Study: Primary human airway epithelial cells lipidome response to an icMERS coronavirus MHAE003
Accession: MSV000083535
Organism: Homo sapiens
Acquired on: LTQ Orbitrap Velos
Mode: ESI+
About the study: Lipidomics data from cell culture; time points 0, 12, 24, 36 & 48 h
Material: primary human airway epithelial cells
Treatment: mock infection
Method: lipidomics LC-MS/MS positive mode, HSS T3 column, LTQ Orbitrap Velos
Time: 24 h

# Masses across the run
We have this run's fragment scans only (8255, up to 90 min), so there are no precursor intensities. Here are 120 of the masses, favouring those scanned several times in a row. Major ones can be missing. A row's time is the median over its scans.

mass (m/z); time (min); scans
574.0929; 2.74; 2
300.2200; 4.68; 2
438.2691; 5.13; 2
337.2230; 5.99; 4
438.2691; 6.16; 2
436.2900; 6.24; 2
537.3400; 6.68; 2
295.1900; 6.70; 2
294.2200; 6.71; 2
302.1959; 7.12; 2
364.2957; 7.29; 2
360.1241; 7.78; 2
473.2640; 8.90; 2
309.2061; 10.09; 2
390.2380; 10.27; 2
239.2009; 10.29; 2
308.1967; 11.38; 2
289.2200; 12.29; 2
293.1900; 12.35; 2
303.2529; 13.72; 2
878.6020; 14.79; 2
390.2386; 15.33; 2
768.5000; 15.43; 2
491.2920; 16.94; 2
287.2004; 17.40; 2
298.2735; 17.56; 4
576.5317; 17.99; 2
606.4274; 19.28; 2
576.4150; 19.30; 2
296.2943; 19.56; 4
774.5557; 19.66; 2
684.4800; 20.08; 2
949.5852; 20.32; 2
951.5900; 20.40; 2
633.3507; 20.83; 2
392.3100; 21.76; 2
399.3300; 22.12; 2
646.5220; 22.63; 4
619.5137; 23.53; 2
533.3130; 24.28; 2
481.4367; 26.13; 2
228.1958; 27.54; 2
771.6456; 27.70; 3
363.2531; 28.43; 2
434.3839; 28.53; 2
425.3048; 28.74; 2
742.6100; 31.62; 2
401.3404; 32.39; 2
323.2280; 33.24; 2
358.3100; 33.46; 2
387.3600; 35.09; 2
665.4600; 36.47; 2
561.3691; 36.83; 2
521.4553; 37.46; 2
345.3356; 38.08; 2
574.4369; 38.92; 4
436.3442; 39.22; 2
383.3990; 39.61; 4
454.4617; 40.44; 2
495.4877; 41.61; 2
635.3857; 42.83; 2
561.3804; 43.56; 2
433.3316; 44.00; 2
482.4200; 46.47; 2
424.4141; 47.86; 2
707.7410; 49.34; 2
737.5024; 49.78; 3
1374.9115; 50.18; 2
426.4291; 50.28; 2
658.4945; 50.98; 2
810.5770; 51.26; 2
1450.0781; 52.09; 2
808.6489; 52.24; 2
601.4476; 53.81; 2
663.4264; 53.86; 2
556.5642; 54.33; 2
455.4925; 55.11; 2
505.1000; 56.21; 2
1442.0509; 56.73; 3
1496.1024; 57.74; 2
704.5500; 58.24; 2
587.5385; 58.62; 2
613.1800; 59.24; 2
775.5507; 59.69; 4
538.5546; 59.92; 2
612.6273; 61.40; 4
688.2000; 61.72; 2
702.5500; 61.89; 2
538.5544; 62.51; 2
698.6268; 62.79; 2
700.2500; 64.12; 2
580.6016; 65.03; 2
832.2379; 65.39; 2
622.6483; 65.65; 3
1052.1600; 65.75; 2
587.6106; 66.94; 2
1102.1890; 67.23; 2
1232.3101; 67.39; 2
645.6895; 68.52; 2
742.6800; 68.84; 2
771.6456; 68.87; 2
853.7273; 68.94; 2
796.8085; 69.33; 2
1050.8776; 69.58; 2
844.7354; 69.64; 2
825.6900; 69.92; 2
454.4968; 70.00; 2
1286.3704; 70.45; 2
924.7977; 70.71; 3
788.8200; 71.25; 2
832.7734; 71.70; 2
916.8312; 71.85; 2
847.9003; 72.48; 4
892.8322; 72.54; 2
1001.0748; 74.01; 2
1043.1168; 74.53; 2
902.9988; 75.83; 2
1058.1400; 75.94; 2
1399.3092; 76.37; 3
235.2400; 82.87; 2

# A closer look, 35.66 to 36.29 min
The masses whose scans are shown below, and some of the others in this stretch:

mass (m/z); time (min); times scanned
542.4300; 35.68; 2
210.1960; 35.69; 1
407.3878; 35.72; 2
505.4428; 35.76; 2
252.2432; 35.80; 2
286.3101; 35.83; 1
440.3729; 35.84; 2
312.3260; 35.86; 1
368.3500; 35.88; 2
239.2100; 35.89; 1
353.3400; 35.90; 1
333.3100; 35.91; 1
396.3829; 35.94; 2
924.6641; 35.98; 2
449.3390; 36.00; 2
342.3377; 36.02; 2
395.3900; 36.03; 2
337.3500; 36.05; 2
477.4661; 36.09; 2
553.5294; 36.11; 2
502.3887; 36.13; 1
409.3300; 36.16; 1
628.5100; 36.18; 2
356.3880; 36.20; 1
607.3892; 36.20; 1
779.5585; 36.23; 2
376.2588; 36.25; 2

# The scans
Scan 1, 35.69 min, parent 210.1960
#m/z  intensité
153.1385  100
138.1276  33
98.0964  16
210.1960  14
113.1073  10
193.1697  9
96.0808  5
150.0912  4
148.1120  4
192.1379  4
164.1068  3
Ion C12H24N3+, likely [M+H]+ of C12H23N3; structure open.
Peaks:
  210.1960: C12H24N3+ (precursor)
  193.1697: C12H21N2+ (loss of NH3)
  153.1385: C9H17N2+ (loss of C3H7N)
  138.1276: C9H16N+ (loss of C3H8N2)
  113.1073: C6H13N2+ (loss of C6H11N)
  98.0964: C6H12N+
  96.0808: C6H10N+

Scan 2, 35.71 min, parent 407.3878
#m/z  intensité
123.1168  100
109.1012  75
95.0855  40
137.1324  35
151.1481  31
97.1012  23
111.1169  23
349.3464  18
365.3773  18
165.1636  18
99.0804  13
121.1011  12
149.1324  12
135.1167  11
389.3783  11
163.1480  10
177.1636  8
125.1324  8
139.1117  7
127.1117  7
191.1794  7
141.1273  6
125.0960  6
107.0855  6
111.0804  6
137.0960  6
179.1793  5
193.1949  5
Ion C27H51O2+, likely [M+H]+ of C27H50O2; structure open.
Peaks:
  389.3783: C27H49O+ (loss of H2O)
  365.3773: C25H49O+ (loss of C2H2O)
  349.3464: C24H45O+ (loss of C3H6O)
  193.1949: C14H25+
  191.1794: C14H23+
  179.1793: C13H23+
  177.1636: C13H21+
  165.1636: C12H21+
  163.1480: C12H19+
  151.1481: C11H19+
  149.1324: C11H17+
  141.1273: C9H17O+
  139.1117: C9H15O+
  137.1324: C10H17+
  137.0960: C9H13O+
  135.1167: C10H15+
  127.1117: C8H15O+
  125.1324: C9H17+
  125.0960: C8H13O+
  123.1168: C9H15+
  121.1011: C9H13+
  111.1169: C8H15+
  111.0804: C7H11O+
  109.1012: C8H13+
  107.0855: C8H11+
  99.0804: C6H11O+
  97.1012: C7H13+
  95.0855: C7H11+

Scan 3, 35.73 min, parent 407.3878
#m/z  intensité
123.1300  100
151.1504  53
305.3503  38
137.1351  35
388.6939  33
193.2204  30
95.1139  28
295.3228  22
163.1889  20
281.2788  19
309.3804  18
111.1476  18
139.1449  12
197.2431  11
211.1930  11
The ion is C27H51O2+. A better scan would help confirm this. Much of the strong signal is not assigned to this ion.

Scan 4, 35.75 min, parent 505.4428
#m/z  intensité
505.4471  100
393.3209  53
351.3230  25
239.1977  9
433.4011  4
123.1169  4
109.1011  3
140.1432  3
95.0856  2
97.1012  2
By mass alone: 123.1169 C9H15+, 109.1011 C8H13+.

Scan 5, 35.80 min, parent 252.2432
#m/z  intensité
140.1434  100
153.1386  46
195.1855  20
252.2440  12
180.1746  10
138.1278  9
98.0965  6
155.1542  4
Ion C15H30N3+, likely [M+H]+ of C15H29N3; structure open.
Peaks:
  252.2440: C15H30N3+ (precursor)
  195.1855: C12H23N2+ (loss of C3H7N)
  180.1746: C12H22N+ (loss of C3H8N2)
  155.1542: C9H19N2+ (loss of C6H11N)
  153.1386: C9H17N2+ (loss of C6H13N)
  140.1434: C9H18N+
  138.1278: C9H16N+
  98.0965: C6H12N+

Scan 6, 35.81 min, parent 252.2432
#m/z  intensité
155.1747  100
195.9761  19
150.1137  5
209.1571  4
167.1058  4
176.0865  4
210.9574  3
The ion is C15H30N3+. A better scan would help confirm this. Much of the strong signal is not assigned to this ion.

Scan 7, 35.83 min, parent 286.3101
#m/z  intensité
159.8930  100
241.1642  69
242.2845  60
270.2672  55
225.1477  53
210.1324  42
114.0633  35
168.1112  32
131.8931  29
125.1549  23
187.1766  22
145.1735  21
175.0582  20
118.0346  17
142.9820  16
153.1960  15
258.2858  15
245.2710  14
Ion formula probably C18H40NO+. Much of the strong signal is not assigned to this ion.

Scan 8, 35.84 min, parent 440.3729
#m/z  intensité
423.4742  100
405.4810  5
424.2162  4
Ion formula probably C26H50NO4+. A better scan would help confirm this. Much of the strong signal is not assigned to this ion.

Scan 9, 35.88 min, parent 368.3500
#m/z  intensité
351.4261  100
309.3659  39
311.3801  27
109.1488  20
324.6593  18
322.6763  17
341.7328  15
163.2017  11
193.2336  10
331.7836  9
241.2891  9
Ion formula probably C23H46NO2+. A better scan would help confirm this. Much of the strong signal is not assigned to this ion.

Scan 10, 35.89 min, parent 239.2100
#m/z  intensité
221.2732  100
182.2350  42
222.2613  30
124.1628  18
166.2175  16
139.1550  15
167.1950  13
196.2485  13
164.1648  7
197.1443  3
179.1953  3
Ion formula probably C14H27N2O+. A better scan would help confirm this. Much of the strong signal is not assigned to this ion.

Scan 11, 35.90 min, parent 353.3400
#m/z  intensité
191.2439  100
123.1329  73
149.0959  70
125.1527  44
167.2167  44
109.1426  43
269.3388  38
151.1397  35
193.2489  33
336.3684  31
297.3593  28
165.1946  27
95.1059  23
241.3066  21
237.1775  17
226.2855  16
Ion formula probably C23H45O2+. A better scan would help confirm this. Much of the strong signal is not assigned to this ion.

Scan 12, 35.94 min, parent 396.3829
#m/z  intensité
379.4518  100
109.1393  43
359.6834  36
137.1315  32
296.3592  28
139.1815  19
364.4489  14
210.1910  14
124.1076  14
Ion formula probably C25H50NO2+. Much of the strong signal is not assigned to this ion.

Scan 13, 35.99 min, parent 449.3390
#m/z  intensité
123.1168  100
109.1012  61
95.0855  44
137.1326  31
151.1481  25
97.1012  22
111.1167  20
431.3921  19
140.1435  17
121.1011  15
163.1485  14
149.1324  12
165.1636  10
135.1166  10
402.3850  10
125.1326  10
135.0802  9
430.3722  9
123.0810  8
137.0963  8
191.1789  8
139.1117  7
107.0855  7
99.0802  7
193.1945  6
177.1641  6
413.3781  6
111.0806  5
By mass alone: 165.1636 C12H21+, 163.1485 C12H19+, 151.1481 C11H19+, 149.1324 C11H17+, 140.1435 C9H18N+, 137.1326 C10H17+, 137.0963 C9H13O+, 135.1166 C10H15+, 125.1326 C9H17+, 123.1168 C9H15+, 123.0810 C8H11O+, 121.1011 C9H13+, 111.1167 C8H15+, 109.1012 C8H13+, 107.0855 C8H11+, 97.1012 C7H13+, 95.0855 C7H11+.

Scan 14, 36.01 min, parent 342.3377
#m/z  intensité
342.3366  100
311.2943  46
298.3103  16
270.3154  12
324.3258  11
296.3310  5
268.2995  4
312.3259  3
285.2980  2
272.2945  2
Ion C21H44NO2+, likely [M+H]+ of C21H43NO2; structure open.
Peaks:
  342.3366: C21H44NO2+ (precursor)
  324.3258: C21H42NO+ (loss of H2O)
  312.3259: C20H42NO+ (loss of CH2O)
  311.2943: C20H39O2+ (loss of CH5N)
  298.3103: C19H40NO+ (loss of C2H4O)
  296.3310: C20H42N+ (loss of CH2O2)
  270.3154: C18H40N+ (loss of C3H4O2)
  268.2995: C18H38N+ (loss of C3H6O2)

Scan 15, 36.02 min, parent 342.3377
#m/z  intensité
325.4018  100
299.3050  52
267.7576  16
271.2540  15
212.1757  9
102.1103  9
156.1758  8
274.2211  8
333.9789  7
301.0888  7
The ion is C21H44NO2+. A better scan would help confirm this. Much of the strong signal is not assigned to this ion.

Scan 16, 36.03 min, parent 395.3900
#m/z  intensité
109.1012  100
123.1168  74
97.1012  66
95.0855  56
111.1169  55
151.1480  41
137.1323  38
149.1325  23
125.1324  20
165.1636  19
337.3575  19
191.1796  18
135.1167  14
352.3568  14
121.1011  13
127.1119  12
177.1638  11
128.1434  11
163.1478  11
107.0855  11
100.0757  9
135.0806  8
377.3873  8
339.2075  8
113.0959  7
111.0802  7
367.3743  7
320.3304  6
Ion C26H51O2+, likely [M+H]+ of C26H50O2; structure open.
Peaks:
  191.1796: C14H23+
  177.1638: C13H21+
  165.1636: C12H21+
  163.1478: C12H19+
  151.1480: C11H19+
  149.1325: C11H17+
  137.1323: C10H17+
  135.1167: C10H15+
  127.1119: C8H15O+
  125.1324: C9H17+
  123.1168: C9H15+
  121.1011: C9H13+
  113.0959: C7H13O+
  111.1169: C8H15+
  111.0802: C7H11O+
  109.1012: C8H13+
  107.0855: C8H11+
  97.1012: C7H13+
  95.0855: C7H11+

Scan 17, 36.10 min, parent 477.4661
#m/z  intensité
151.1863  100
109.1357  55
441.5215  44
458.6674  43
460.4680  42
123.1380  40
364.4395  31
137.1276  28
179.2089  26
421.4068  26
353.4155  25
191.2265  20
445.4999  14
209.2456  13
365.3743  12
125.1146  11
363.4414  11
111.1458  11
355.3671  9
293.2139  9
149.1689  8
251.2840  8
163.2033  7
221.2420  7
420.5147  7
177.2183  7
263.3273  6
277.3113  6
Ion formula probably C32H61O2+. A better scan would help confirm this. Much of the strong signal is not assigned to this ion.

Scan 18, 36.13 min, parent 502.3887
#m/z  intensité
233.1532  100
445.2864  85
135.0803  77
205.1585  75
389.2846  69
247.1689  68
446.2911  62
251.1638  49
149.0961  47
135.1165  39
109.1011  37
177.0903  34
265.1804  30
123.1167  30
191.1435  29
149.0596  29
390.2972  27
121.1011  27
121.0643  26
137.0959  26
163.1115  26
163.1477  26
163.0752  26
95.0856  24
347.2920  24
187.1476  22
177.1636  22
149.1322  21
By mass alone: 163.1477 C12H19+, 149.1322 C11H17+, 135.1165 C10H15+, 123.1167 C9H15+, 121.1011 C9H13+, 109.1011 C8H13+, 95.0856 C7H11+.

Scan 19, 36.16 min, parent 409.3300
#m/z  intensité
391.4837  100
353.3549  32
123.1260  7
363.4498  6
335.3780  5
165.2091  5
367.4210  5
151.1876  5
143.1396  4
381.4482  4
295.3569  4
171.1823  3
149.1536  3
Ion formula probably C25H45O4+. A better scan would help confirm this.

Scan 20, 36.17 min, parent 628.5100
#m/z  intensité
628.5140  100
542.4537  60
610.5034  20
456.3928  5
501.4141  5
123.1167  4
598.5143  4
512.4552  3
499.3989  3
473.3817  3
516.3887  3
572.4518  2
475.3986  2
Candidate ion formulas, none certain: C36H70NO7+ 0.10. By mass alone: 123.1167 C9H15+.

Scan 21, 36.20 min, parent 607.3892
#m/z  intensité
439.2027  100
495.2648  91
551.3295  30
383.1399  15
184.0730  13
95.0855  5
Ion C38H56O4P+, likely [M+H]+ of C38H55O4P; structure open.
Candidates for C38H55O4P [M+H]+, with the chance of each:
  CC(C)(C)c1ccc(OP(=O)(Oc2ccc(C(C)(C)C)cc2C(C)(C)C)Oc2ccc(C(C)(C)C)cc2C(C)(C)C)cc1 (in silico) (16%)
  (2-tert-butylphenyl) bis(2,4-ditert-butylphenyl) phosphate, CC(C)(C)c1ccc(OP(=O)(Oc2ccccc2C(C)(C)C)Oc2ccc(C(C)(C)C)cc2C(C)(C)C)c(C(C)(C)C)c1 (4%)
  none of these (80%)
Peaks:
  551.3295: C34H48O4P+ (loss of C4H8)
  495.2648: C30H40O4P+
  439.2027: C26H32O4P+
  383.1399: C22H24O4P+
  95.0855: C7H11+

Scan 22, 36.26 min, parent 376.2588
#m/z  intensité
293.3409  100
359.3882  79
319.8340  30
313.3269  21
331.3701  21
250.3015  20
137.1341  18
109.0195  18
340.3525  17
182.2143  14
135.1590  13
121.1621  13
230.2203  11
The ion is C21H34N3O3+. A better scan would help confirm this. Much of the strong signal is not assigned to this ion.

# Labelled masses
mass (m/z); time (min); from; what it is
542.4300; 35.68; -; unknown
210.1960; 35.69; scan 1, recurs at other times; probably C12H23N3 [M+H]+ (perhaps background, or a peak's tail)
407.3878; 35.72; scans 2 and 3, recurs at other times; probably C27H50O2 [M+H]+ (perhaps background, or a peak's tail)
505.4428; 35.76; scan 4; unknown
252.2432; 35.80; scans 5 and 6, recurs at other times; probably C15H29N3 [M+H]+ (perhaps background, or a peak's tail)
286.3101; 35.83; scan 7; tentatively C18H40NO+ (the spectrum may be mixed)
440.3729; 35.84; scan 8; tentatively C26H50NO4+ (the spectrum may be mixed)
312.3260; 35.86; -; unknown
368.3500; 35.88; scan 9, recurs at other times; tentatively C23H46NO2+ (the spectrum may be mixed) (perhaps background, or a peak's tail)
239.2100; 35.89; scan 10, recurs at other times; tentatively C14H27N2O+ (the spectrum may be mixed) (perhaps background, or a peak's tail)
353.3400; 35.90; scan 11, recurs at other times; tentatively C23H45O2+ (the spectrum may be mixed) (perhaps background, or a peak's tail)
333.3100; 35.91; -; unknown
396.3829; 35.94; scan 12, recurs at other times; tentatively C25H50NO2+ (the spectrum may be mixed) (perhaps background, or a peak's tail)
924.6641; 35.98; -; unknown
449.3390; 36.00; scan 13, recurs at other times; unknown (perhaps background, or a peak's tail)
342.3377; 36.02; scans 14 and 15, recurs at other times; probably C21H43NO2 [M+H]+ (perhaps background, or a peak's tail)
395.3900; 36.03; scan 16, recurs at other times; probably C26H50O2 [M+H]+ (perhaps background, or a peak's tail)
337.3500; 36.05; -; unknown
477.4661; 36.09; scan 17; tentatively C32H61O2+ (the spectrum may be mixed)
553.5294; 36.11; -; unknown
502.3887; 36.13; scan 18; unknown
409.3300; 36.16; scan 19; tentatively C25H45O4+
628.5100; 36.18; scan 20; unknown
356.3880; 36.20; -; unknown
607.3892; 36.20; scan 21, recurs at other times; probably C38H55O4P [M+H]+ (perhaps background, or a peak's tail)
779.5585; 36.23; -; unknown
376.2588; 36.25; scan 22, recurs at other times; probably C21H34N3O3+ (the spectrum may be mixed) (perhaps background, or a peak's tail)